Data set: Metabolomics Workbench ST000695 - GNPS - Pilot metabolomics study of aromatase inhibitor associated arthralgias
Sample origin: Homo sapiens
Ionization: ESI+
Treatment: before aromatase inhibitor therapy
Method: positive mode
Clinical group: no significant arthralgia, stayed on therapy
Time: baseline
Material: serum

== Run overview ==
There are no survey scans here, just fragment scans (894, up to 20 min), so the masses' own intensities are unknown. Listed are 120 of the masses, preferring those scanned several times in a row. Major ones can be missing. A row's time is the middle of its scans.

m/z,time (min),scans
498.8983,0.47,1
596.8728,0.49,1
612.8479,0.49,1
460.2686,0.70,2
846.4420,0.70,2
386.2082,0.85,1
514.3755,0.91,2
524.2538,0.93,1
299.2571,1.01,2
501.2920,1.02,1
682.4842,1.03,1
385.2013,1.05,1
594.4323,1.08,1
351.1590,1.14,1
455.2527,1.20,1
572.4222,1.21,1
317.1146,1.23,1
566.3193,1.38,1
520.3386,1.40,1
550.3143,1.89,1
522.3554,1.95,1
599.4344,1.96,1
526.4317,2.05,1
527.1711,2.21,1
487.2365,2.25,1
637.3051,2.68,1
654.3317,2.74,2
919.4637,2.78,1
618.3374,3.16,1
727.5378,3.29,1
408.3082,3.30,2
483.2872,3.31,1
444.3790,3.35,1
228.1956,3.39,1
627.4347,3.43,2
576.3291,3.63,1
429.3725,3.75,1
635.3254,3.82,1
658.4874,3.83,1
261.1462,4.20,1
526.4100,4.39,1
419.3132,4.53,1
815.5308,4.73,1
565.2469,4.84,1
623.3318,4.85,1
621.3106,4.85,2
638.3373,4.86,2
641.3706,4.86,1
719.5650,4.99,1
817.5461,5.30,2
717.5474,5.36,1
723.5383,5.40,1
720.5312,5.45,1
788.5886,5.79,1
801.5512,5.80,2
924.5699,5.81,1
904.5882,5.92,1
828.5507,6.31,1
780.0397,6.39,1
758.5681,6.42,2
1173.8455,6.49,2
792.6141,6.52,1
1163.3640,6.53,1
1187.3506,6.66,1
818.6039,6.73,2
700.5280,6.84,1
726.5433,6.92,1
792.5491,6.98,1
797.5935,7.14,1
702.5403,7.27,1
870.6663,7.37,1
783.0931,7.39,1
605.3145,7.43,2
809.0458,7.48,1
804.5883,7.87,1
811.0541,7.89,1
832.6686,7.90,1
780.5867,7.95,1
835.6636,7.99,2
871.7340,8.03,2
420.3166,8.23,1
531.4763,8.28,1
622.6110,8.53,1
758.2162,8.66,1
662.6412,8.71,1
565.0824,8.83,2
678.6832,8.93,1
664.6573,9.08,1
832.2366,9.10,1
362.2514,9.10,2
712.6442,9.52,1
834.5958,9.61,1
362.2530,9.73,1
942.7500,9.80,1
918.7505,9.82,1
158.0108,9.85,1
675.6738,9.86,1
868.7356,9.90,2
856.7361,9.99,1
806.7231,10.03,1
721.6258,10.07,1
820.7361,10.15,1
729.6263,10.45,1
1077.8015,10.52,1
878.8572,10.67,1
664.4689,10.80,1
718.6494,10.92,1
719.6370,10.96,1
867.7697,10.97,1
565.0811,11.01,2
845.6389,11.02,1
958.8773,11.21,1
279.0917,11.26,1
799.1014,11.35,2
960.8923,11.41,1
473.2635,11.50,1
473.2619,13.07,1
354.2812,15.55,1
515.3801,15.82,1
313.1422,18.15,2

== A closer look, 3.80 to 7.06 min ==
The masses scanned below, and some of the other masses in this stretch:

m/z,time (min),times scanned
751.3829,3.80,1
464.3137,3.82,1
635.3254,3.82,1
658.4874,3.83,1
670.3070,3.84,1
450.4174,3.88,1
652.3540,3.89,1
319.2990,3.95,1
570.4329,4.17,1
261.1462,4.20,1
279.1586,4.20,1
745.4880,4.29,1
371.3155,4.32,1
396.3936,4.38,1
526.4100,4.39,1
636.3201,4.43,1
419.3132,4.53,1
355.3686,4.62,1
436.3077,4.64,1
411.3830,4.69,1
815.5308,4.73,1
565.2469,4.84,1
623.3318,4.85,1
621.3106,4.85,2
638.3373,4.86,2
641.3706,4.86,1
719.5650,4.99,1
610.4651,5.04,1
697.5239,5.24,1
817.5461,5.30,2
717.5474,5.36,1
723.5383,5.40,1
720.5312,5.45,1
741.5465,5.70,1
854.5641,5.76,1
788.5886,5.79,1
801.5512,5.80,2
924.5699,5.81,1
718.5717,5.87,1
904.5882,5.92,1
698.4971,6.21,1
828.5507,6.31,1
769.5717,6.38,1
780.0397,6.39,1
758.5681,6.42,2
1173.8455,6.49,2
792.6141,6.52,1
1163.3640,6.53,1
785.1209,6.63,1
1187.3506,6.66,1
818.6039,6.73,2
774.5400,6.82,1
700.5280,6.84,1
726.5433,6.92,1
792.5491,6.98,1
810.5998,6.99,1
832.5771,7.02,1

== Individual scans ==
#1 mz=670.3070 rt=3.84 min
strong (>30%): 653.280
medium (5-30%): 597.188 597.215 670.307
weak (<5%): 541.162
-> Ranked ion formulas (unconfirmed): C32H48NO14+, score 0.33.

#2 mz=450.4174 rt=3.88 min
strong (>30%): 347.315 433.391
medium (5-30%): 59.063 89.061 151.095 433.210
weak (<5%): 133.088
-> C25H56NO5+; most likely C25H52O5 as [M+NH4]+. No structure assigned.
Assigned peaks:
  347.315: C20H43O4+ (loss of C5H13NO)
  433.391: C25H53O5+ (loss of NH3)

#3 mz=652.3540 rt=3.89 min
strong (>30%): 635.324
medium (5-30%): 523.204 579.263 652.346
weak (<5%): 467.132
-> Ion formula probably C34H56NO7P2+.
Assigned peaks:
  523.204: C26H37O7P2+ (loss of C8H19N)
  579.263: C30H45O7P2+ (loss of C4H11N)
  635.324: C34H53O7P2+ (loss of NH3)
  652.346: C34H56NO7P2+ (precursor)

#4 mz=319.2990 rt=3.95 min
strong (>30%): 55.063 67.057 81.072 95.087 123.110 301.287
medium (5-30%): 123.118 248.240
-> Small ions: 123.118 C9H15+, 95.087 C7H11+.

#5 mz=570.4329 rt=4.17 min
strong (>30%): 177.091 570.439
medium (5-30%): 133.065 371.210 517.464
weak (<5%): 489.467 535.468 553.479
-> Ranked ion formulas (unconfirmed): C32H60NO7+, score 0.13.

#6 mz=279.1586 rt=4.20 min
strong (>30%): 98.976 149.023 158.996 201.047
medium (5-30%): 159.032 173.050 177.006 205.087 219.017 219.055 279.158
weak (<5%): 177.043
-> Ion formula probably C16H23O4+. May be an in-source fragment. Some main peaks are unassigned, so the spectrum may be mixed.

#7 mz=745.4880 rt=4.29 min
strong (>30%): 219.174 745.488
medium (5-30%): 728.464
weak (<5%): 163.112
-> [M+NH4]+ of C44H61N3O6; best candidate, uncertain: CC(C)(C)c1cc(Cn2c(=O)n(Cc3cc(C(C)(C)C)c(O)c(C(C)(C)C)c3)c(=O)n(Cc3cc(C(C)(C)C)c(O)c(C(C)(C)C)c3)c2=O)ccc1O. Likely class: Benzene and substituted derivatives.
Assigned peaks:
  163.112: C11H15O+
  219.174: C15H23O+
  728.464: C44H62N3O6+ (loss of NH3)
  745.488: C44H65N4O6+ (precursor)
Chance of each structure for C44H61N3O6 [M+NH4]+:
  CC(C)(C)c1cc(Cn2c(=O)n(Cc3cc(C(C)(C)C)c(O)c(C(C)(C)C)c3)c(=O)n(Cc3cc(C(C)(C)C)c(O)c(C(C)(C)C)c3)c2=O)ccc1O: 0.67
  none of these: 0.33

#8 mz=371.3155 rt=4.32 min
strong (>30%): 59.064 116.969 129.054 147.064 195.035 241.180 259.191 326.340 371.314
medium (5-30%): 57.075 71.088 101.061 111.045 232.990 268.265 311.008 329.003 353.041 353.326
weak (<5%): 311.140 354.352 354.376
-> Likely Di(2-ethylhexyl) adipate, CCCCC(CC)COC(=O)CCCCC(=O)OCC(CC)CCCC (C22H42O4, [M+H]+).

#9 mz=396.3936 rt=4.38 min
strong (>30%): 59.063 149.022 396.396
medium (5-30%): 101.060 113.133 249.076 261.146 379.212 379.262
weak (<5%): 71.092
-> Small ions: 113.133 C8H17+, 101.060 C5H9O2+.

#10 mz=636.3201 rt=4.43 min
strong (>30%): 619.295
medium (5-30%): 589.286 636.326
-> Ion formula probably C33H52NO7P2+. Another ion of the same compound would help confirm this.
Assigned peaks:
  589.286: C32H47O6P2+ (loss of CH5NO)
  619.295: C33H49O7P2+ (loss of NH3)
  636.326: C33H52NO7P2+ (precursor)

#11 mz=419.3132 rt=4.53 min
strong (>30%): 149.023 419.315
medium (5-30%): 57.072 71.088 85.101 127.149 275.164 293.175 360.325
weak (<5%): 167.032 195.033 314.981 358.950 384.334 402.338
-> C26H43O4+; most likely C26H42O4 as [M+H]+. No structure assigned. Likely class: Benzene and substituted derivatives. A better scan would help confirm this.
Assigned peaks:
  85.101: C6H13+
  127.149: C9H19+
  149.023: C8H5O3+
  275.164: C17H23O3+ (loss of C9H20O)
  293.175: C17H25O4+ (loss of C9H18)
  419.315: C26H43O4+ (precursor)
Chance of each structure for C26H42O4 [M+H]+:
  Diisononyl phthalate, CC(C)CCCCCCOC(=O)c1ccccc1C(=O)OCCCCCCC(C)C: 0.13
  bis(4,5-dimethylheptyl) benzene-1,2-dicarboxylate, CCC(C)C(C)CCCOC(=O)c1ccccc1C(=O)OCCCC(C)C(C)CC: 0.10
  CC(C)CCCCCCOC(=O)c1ccccc1C(=O)OCCC(C)CC(C)(C)C: 0.07
  CCCCC(C)CCCOC(=O)c1ccccc1C(=O)OCCCCCCC(C)C: 0.07
  bis(4,6-dimethylheptyl) benzene-1,2-dicarboxylate, CC(C)CC(C)CCCOC(=O)c1ccccc1C(=O)OCCCC(C)CC(C)C: 0.04
  none of these: 0.59

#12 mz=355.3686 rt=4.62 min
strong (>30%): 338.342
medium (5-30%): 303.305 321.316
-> Ion formula probably C22H47N2O+.
Assigned peaks:
  338.342: C22H44NO+ (loss of NH3)

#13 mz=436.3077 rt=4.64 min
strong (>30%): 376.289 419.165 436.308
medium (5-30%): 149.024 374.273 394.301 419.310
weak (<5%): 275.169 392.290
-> Mass differences fit C2H2O to 394.301, C2H4O2 to 376.289.

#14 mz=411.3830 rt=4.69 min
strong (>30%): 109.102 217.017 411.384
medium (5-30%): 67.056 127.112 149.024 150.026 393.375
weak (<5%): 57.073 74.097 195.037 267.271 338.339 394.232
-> Ion formula probably C26H51O3+.
Assigned peaks:
  109.102: C8H13+
  127.112: C8H15O+
  393.375: C26H49O2+ (loss of H2O)
  411.384: C26H51O3+ (precursor)

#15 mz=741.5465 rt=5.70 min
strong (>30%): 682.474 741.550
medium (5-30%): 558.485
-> The ion is C39H79N2NaO7P+.

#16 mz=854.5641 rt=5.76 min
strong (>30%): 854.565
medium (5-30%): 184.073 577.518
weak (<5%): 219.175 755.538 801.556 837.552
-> phosphatidylcholine; PC 42:10; C50H80NO8P; [M+H]+.
Assigned peaks:
  184.073: C5H15NO4P+
  219.175: C15H23O+
  577.518: C37H69O4+
  755.538: C46H76O6P+ (loss of C4H5NO2)
  854.565: C50H81NO8P+ (precursor)

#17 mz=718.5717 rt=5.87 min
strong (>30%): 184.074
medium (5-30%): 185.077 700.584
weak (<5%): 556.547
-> [M+H]+ of PC O-32:1, C40H80NO7P (rule-based lipid annotation).
Assigned peaks:
  184.074: C5H15NO4P+
  556.547: C38H70NO+

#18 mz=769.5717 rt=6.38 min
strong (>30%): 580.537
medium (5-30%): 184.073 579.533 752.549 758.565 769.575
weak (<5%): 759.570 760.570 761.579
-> Ion formula probably C40H83NO10P+.

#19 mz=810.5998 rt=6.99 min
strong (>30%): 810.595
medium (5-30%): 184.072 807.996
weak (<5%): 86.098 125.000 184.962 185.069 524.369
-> Fragments are those of a phosphatidylcholine. Mass fits PC 38:4, C46H84NO8P, as [M+H]+.
Assigned peaks:
  125.000: C2H6O4P+
  524.369: C26H55NO7P+
  810.595: C46H85NO8P+ (precursor)

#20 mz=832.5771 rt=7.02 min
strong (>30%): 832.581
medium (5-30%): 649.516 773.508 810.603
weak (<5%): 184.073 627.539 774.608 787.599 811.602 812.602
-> Appears at about the same time as scan 19, and the two masses fit one molecule, C46H84NO8P, as [M+H]+ there and [M+Na]+ here. Probably PC 38:4, C46H84NO8P, as [M+Na]+. Another ion of the same compound would help confirm this.
Assigned peaks:
  773.508: C43H75NaO8P+ (loss of C3H9N)
  832.581: C46H84NNaO8P+ (precursor)

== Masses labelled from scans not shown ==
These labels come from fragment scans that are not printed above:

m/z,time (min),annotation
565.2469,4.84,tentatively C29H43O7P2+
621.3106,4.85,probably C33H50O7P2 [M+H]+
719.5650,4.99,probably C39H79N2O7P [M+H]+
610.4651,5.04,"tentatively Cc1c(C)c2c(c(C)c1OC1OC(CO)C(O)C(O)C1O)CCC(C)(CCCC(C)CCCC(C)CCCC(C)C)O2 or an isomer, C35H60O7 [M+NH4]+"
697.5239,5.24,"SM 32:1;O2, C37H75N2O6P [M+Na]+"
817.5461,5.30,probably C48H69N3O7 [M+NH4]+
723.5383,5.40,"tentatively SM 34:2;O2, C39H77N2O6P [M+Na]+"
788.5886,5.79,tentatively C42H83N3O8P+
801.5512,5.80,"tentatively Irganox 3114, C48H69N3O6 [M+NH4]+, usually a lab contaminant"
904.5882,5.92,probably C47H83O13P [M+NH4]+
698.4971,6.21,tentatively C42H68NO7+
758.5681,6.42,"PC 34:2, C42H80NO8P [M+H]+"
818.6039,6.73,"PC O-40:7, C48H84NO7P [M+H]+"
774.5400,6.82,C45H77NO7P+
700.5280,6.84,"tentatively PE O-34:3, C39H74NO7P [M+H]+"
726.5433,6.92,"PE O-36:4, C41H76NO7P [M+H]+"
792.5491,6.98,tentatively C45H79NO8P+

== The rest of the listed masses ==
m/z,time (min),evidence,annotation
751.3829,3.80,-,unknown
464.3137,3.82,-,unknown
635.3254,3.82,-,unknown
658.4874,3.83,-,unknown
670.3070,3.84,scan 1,unknown
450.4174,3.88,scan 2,probably C25H52O5 [M+NH4]+
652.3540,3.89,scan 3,tentatively C34H56NO7P2+
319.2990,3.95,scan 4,unknown
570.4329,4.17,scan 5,unknown
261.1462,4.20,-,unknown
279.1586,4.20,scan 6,tentatively C16H23O4+ (the spectrum may be mixed)
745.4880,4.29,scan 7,"tentatively CC(C)(C)c1cc(Cn2c(=O)n(Cc3cc(C(C)(C)C)c(O)c(C(C)(C)C)c3)c(=O)n(Cc3cc(C(C)(C)C)c(O)c(C(C)(C)C)c3)c2=O)ccc1O, C44H61N3O6 [M+NH4]+, usually a lab contaminant"
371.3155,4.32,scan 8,"likely Di(2-ethylhexyl) adipate, C22H42O4 [M+H]+, usually a lab contaminant"
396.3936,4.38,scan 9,unknown
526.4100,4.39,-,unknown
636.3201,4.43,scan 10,tentatively C33H52NO7P2+
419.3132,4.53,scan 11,probably C26H42O4 [M+H]+
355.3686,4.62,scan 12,tentatively C22H47N2O+
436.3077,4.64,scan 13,unknown
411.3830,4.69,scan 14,tentatively C26H51O3+
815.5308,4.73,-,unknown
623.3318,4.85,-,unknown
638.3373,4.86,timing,probably [M+NH4]+ of the molecule that gives 621.3106 (C33H50O7P2)
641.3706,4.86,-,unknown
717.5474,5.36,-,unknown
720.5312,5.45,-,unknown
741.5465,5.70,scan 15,probably C39H79N2NaO7P+
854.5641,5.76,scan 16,"PC 42:10, C50H80NO8P [M+H]+"
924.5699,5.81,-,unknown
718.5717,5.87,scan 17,"PC O-32:1, C40H80NO7P [M+H]+"
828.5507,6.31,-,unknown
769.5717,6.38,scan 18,perhaps an isotope peak of C40H83NO10P+
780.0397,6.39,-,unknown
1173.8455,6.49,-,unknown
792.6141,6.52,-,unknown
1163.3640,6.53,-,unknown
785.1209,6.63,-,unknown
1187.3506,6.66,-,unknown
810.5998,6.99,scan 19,"PC 38:4, C46H84NO8P [M+H]+"
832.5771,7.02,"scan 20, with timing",probably [M+Na]+ of the molecule that gives 810.5998 (PC 38:4)

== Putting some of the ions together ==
- At 4.85 min, 2 masses probably come from one molecule, C33H50O7P2: 621.3106 [M+H]+ and 638.3373 [M+NH4]+.
- At 6.99 min, 2 masses probably come from one molecule, PC 38:4 (C46H84NO8P): 810.5998 [M+H]+ and 832.5771 [M+Na]+.